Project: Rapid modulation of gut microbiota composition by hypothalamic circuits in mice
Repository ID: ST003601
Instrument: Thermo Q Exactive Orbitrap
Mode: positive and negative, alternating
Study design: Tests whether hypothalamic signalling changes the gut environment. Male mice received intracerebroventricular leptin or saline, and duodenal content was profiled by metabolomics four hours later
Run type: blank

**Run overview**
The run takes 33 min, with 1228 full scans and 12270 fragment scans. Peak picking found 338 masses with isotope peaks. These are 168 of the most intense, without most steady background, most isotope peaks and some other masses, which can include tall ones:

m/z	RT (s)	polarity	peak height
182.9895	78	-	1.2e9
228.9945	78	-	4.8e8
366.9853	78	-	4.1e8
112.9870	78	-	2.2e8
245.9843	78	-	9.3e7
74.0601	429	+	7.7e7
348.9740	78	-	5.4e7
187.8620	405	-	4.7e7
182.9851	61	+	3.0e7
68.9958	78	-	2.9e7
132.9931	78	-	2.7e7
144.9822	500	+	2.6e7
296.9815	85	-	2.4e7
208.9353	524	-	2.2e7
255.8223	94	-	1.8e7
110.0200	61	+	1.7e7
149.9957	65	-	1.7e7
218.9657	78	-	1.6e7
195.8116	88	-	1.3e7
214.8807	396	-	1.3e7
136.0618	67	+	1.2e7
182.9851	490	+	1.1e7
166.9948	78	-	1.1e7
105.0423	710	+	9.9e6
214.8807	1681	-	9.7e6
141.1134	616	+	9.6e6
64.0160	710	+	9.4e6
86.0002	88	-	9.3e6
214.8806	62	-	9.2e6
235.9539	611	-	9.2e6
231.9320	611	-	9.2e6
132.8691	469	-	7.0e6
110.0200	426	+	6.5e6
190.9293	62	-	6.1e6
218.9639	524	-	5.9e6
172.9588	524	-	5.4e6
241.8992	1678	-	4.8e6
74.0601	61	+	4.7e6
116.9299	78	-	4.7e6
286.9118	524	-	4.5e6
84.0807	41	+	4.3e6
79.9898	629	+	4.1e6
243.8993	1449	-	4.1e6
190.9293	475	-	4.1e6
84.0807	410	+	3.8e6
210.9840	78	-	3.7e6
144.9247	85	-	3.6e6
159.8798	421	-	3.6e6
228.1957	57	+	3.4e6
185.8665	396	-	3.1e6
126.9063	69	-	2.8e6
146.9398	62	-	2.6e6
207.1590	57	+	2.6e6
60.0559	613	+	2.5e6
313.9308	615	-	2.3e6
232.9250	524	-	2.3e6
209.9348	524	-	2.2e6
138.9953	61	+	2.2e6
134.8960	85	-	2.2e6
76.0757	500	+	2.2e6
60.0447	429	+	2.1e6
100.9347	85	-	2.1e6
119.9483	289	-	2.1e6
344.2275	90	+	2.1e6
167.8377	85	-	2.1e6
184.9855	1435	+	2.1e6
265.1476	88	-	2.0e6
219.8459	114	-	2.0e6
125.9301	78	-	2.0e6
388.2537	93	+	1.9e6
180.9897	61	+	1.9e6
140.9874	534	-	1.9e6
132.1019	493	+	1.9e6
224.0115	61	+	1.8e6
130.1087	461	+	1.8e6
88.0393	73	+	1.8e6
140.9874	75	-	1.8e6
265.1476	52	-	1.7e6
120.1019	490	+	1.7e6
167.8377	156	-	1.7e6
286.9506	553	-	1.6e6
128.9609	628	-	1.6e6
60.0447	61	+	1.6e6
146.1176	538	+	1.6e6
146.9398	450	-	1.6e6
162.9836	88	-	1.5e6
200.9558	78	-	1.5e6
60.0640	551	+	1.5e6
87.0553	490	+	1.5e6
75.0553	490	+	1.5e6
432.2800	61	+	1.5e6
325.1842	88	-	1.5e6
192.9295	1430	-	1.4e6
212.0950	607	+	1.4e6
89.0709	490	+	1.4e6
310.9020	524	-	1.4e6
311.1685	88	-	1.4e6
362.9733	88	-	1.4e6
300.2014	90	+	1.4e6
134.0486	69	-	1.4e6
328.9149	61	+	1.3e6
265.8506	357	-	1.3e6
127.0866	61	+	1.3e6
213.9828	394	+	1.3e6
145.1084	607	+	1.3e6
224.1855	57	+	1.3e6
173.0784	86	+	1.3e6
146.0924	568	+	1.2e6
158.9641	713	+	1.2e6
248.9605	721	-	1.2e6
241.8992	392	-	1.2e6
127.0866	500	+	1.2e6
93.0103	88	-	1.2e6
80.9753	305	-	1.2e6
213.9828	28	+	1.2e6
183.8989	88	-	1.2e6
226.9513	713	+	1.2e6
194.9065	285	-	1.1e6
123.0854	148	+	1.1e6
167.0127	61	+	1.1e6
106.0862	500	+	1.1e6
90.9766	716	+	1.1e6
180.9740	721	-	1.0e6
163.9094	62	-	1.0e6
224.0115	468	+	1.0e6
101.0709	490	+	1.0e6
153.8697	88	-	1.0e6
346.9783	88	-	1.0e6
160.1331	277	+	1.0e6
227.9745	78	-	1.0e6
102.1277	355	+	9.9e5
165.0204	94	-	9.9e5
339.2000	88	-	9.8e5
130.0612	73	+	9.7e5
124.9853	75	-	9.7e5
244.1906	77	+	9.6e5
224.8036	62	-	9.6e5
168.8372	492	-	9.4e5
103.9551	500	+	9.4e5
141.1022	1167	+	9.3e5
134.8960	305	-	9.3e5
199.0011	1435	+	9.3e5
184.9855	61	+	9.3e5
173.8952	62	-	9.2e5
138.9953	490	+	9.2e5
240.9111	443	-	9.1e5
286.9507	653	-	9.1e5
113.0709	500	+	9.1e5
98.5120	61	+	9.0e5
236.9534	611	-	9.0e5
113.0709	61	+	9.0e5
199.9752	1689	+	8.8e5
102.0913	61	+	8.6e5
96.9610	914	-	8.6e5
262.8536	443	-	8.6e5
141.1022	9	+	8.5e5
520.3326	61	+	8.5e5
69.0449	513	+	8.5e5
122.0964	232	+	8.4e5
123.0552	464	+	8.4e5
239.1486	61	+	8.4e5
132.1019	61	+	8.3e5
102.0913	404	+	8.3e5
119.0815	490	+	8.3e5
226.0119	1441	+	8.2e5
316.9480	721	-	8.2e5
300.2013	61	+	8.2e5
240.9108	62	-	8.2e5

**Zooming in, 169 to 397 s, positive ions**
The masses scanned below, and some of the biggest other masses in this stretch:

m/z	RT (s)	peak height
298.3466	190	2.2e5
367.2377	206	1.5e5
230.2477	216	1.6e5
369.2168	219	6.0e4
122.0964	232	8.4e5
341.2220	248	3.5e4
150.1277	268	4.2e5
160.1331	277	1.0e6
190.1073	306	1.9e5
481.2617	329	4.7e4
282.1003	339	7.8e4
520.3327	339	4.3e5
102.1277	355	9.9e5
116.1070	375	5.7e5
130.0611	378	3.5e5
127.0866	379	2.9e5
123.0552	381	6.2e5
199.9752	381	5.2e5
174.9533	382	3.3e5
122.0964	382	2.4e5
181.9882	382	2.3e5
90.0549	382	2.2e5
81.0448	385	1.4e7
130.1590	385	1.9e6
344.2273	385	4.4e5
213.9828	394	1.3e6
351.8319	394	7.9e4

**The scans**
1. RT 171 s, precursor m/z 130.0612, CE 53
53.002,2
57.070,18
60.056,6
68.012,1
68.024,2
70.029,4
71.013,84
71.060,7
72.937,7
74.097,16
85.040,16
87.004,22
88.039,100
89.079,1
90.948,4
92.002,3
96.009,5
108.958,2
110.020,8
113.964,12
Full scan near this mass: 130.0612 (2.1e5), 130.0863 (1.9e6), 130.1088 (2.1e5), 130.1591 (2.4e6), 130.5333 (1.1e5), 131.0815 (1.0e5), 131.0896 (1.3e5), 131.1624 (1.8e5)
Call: Likely formula C4H7N3O2 ([M+H]+, ion C4H8N3O2+). Confidence 0.95.
Peaks: 71.013 C3H3O2+ loss of CH5N3; 71.060 C3H7N2+ loss of CHNO2; 85.040 C3H5N2O+ loss of CH3NO; 88.039 C3H6NO2+ loss of CH2N2

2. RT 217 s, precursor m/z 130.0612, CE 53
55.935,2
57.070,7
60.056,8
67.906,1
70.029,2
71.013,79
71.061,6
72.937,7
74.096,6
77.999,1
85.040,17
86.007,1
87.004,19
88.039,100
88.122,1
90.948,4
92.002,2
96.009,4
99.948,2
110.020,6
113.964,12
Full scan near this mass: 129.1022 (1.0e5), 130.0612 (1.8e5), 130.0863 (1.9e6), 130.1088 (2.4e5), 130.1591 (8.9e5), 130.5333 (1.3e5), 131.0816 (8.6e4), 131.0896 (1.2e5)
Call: Tentative composition C4H8N3O2+. The call may need more than this one scan. Confidence 0.82. The spectrum may be mixed.
Peaks: 71.013 C3H3O2+ loss of CH5N3; 71.061 C3H7N2+ loss of CHNO2; 85.040 C3H5N2O+ loss of CH3NO; 88.039 C3H6NO2+ loss of CH2N2

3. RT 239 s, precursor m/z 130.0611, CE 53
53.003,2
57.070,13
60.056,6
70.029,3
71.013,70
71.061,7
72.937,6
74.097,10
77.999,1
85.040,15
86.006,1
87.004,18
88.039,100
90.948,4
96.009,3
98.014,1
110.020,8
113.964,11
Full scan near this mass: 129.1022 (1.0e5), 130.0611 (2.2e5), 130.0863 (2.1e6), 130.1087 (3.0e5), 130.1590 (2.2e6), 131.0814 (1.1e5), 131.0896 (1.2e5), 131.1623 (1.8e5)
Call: Likely formula C4H7N3O2 ([M+H]+, ion C4H8N3O2+). Confidence 0.95.
Peaks: 71.013 C3H3O2+ loss of CH5N3; 71.061 C3H7N2+ loss of CHNO2; 85.040 C3H5N2O+ loss of CH3NO; 88.039 C3H6NO2+ loss of CH2N2

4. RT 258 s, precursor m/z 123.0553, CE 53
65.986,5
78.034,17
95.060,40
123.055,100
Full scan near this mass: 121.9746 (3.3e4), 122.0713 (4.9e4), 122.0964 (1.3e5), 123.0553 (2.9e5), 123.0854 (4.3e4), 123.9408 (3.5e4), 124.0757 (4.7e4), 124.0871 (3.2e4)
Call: Likely formula C6H6N2O ([M+H]+, ion C6H7N2O+). Confidence 0.85.
Peaks: 78.034 C5H4N+ loss of CH3NO; 95.060 C5H7N2+ loss of CO; 123.055 precursor

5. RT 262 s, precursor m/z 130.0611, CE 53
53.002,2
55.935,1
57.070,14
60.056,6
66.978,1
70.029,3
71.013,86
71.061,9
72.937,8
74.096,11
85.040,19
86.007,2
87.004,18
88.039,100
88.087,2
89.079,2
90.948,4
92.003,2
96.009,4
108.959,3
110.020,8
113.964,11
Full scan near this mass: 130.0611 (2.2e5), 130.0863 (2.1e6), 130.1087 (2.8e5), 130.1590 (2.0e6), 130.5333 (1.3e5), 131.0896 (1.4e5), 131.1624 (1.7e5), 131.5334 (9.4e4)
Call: Likely formula C4H7N3O2 ([M+H]+, ion C4H8N3O2+). Confidence 0.95.
Peaks: 71.013 C3H3O2+ loss of CH5N3; 71.061 C3H7N2+ loss of CHNO2; 85.040 C3H5N2O+ loss of CH3NO; 88.039 C3H6NO2+ loss of CH2N2

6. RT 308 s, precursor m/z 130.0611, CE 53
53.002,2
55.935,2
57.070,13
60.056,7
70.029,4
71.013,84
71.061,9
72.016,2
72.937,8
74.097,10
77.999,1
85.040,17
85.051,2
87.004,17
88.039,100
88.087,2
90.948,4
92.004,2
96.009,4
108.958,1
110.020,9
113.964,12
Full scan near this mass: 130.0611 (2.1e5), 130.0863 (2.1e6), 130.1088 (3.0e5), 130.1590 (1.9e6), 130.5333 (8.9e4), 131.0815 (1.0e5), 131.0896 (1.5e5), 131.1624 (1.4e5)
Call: Likely formula C4H7N3O2 ([M+H]+, ion C4H8N3O2+). Confidence 0.95.
Peaks: 71.013 C3H3O2+ loss of CH5N3; 71.061 C3H7N2+ loss of CHNO2; 85.040 C3H5N2O+ loss of CH3NO; 88.039 C3H6NO2+ loss of CH2N2

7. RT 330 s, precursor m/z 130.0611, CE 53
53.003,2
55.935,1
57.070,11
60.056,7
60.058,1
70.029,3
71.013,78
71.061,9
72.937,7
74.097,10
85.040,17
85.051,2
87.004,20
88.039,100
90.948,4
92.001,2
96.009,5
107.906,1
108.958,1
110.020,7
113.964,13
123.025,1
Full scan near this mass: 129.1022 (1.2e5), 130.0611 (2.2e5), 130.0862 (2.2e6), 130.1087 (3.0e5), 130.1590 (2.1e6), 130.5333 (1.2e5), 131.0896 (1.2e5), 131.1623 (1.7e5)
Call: Likely formula C4H7N3O2 ([M+H]+, ion C4H8N3O2+). Confidence 0.95.
Peaks: 71.013 C3H3O2+ loss of CH5N3; 71.061 C3H7N2+ loss of CHNO2; 85.040 C3H5N2O+ loss of CH3NO; 88.039 C3H6NO2+ loss of CH2N2

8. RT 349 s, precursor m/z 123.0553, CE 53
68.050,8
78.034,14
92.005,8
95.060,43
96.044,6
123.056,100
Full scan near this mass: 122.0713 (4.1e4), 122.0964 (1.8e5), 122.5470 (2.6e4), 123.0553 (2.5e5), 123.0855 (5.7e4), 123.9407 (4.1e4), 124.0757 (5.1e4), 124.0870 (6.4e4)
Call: Likely formula C6H6N2O ([M+H]+, ion C6H7N2O+). Confidence 0.91.
Peaks: 68.050 C4H6N+ loss of C2HNO; 78.034 C5H4N+ loss of CH3NO; 95.060 C5H7N2+ loss of CO; 96.044 C5H6NO+ loss of HCN; 123.056 precursor

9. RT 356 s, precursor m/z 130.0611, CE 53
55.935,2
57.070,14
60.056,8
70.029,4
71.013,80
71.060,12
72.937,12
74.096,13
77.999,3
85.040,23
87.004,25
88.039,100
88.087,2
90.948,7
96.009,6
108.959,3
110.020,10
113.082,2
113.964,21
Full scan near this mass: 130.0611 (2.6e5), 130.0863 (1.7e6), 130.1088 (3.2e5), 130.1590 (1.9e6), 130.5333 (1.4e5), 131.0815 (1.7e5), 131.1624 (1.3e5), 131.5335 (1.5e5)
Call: Tentative composition C4H8N3O2+. The call may need more than this one scan. Confidence 0.84. The spectrum may be mixed.
Peaks: 71.013 C3H3O2+ loss of CH5N3; 71.060 C3H7N2+ loss of CHNO2; 85.040 C3H5N2O+ loss of CH3NO; 88.039 C3H6NO2+ loss of CH2N2

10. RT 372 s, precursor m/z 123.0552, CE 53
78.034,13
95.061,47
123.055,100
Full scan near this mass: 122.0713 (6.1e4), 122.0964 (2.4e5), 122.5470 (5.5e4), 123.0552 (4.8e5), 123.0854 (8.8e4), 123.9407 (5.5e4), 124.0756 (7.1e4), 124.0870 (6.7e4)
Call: Likely formula C6H6N2O ([M+H]+, ion C6H7N2O+). Confidence 0.91.
Peaks: 78.034 C5H4N+ loss of CH3NO; 95.061 C5H7N2+ loss of CO; 123.055 precursor

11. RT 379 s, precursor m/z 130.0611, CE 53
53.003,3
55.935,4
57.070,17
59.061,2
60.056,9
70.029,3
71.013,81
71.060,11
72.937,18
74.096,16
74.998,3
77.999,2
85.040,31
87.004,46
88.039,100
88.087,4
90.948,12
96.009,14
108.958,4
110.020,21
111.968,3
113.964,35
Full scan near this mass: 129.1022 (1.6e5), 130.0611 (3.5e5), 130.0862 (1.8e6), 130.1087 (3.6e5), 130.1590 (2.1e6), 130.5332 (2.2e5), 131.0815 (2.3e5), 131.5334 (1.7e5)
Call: Tentative composition C4H8N3O2+. The call may need more than this one scan. Confidence 0.84. The spectrum may be mixed.
Peaks: 71.013 C3H3O2+ loss of CH5N3; 71.060 C3H7N2+ loss of CHNO2; 85.040 C3H5N2O+ loss of CH3NO; 88.039 C3H6NO2+ loss of CH2N2

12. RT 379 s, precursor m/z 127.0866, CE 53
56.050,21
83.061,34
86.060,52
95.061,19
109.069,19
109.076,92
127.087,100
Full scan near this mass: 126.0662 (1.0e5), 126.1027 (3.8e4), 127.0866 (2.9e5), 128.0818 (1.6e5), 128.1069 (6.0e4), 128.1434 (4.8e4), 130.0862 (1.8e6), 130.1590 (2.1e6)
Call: The ion is C6H11N2O+. Confidence 1.00.
Peaks: 56.050 C3H6N+ loss of C3H5NO; 83.061 C4H7N2+ loss of C2H4O; 86.060 C4H8NO+ loss of C2H3N; 95.061 C5H7N2+ loss of CH4O; 109.076 C6H9N2+ loss of H2O; 127.087 precursor

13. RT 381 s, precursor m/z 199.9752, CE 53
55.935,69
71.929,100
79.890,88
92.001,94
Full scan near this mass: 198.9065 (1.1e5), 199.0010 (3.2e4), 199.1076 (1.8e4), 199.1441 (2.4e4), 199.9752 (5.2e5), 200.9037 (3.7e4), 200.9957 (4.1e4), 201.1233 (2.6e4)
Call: Likely inorganic or metal-containing ion. Confidence 0.65.

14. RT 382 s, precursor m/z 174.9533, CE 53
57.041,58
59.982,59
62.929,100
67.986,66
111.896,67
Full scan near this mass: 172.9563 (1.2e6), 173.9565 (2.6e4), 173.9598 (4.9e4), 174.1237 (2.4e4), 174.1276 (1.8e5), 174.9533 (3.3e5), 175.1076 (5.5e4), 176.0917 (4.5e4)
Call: Likely inorganic or metal-containing ion. Confidence 0.65.

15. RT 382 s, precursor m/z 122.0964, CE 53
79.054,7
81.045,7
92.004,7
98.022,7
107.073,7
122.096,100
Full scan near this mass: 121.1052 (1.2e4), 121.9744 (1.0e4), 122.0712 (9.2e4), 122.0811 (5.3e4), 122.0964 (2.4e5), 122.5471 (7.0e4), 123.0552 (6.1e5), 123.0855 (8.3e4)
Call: Tentative composition C8H12N+.

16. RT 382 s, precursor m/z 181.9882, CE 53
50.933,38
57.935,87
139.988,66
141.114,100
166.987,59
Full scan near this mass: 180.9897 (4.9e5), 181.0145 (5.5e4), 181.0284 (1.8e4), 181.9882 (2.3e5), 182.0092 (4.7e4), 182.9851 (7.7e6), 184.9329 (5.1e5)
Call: Likely inorganic or metal-containing ion. Confidence 0.65.

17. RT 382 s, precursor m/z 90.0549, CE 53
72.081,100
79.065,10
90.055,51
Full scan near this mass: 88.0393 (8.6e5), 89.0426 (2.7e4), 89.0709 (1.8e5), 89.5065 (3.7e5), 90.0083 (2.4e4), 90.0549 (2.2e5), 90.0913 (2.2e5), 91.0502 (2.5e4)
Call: The ion is C3H8NO2+. A better scan would help confirm this. Some main peaks are unassigned, so the spectrum may be mixed. The spectrum may be mixed.

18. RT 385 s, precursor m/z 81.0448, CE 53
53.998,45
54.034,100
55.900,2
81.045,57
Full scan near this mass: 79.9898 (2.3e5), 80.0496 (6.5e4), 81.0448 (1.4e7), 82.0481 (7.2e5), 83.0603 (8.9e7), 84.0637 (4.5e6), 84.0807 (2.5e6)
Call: Tentative composition C4H5N2+. Confidence 0.68.
Chance of each structure for C4H4N2 [M+H]+: Pyrimidine, c1cncnc1: 0.25; Pyrazine, c1cnccn1: 0.08; Pyridazine, c1ccnnc1: 0.04; other: 0.63
Peaks: 54.034 C3H4N+ loss of HCN; 81.045 precursor

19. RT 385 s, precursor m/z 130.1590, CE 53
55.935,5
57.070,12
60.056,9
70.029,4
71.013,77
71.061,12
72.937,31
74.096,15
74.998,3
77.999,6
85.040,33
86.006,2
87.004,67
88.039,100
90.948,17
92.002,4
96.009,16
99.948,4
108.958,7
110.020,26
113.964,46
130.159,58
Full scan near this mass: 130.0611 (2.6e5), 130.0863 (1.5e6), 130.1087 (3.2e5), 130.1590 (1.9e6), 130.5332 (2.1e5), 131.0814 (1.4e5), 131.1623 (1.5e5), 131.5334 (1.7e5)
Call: The ion is C8H20N+. Some main peaks are unassigned, so the spectrum may be mixed. The spectrum may be mixed.

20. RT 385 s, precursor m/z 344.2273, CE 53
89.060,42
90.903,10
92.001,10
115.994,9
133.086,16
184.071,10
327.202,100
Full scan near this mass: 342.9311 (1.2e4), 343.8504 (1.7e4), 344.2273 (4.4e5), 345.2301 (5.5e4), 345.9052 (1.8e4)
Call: Best structure, with high confidence: heptaethylene glycol, OCCOCCOCCOCCOCCOCCOCCO (C14H30O8, [M+NH4]+). Confidence 0.93. Likely class: Organooxygen compounds.
Chance of each structure for C14H30O8 [M+NH4]+: heptaethylene glycol, OCCOCCOCCOCCOCCOCCOCCO: 0.93; other: 0.07
Peaks: 89.060 C4H9O2+; 133.086 C6H13O3+; 327.202 C14H31O8+ loss of NH3

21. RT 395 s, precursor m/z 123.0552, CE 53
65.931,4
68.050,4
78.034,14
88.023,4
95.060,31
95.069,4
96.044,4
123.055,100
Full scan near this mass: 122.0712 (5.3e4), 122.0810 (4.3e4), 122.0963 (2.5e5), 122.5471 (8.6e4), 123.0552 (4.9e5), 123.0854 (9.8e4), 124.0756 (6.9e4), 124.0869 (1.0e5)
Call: Likely formula C6H6N2O ([M+H]+, ion C6H7N2O+). Confidence 0.88.
Peaks: 68.050 C4H6N+ loss of C2HNO; 78.034 C5H4N+ loss of CH3NO; 95.060 C5H7N2+ loss of CO; 96.044 C5H6NO+ loss of HCN; 123.055 precursor

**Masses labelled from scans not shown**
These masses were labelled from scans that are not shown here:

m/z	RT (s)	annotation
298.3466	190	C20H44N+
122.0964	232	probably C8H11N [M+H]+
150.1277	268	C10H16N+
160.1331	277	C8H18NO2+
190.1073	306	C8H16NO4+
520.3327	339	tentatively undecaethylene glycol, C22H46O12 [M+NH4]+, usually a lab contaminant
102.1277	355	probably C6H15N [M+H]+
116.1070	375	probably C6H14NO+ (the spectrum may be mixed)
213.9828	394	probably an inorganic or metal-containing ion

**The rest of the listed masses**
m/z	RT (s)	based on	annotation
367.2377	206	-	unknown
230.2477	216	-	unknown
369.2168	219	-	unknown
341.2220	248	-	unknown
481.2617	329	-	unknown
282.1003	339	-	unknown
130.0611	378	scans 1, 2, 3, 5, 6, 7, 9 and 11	probably C4H7N3O2 [M+H]+
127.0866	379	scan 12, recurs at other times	C6H11N2O+ (perhaps background, or a peak's tail)
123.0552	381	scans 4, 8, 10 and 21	probably C6H6N2O [M+H]+
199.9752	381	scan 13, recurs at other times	probably an inorganic or metal-containing ion (perhaps background, or a peak's tail)
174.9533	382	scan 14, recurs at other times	probably an inorganic or metal-containing ion (perhaps background, or a peak's tail)
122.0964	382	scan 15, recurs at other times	tentatively C8H12N+ (perhaps background, or a peak's tail)
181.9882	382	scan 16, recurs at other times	probably an inorganic or metal-containing ion (perhaps background, or a peak's tail)
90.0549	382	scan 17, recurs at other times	probably C3H8NO2+ (the spectrum may be mixed) (perhaps background, or a peak's tail)
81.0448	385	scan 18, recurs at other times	tentatively C4H5N2+ (perhaps background, or a peak's tail)
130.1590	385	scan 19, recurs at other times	probably C8H20N+ (the spectrum may be mixed) (perhaps background, or a peak's tail)
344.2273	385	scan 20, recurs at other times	heptaethylene glycol, C14H30O8 [M+NH4]+, usually a lab contaminant (perhaps background, or a peak's tail)
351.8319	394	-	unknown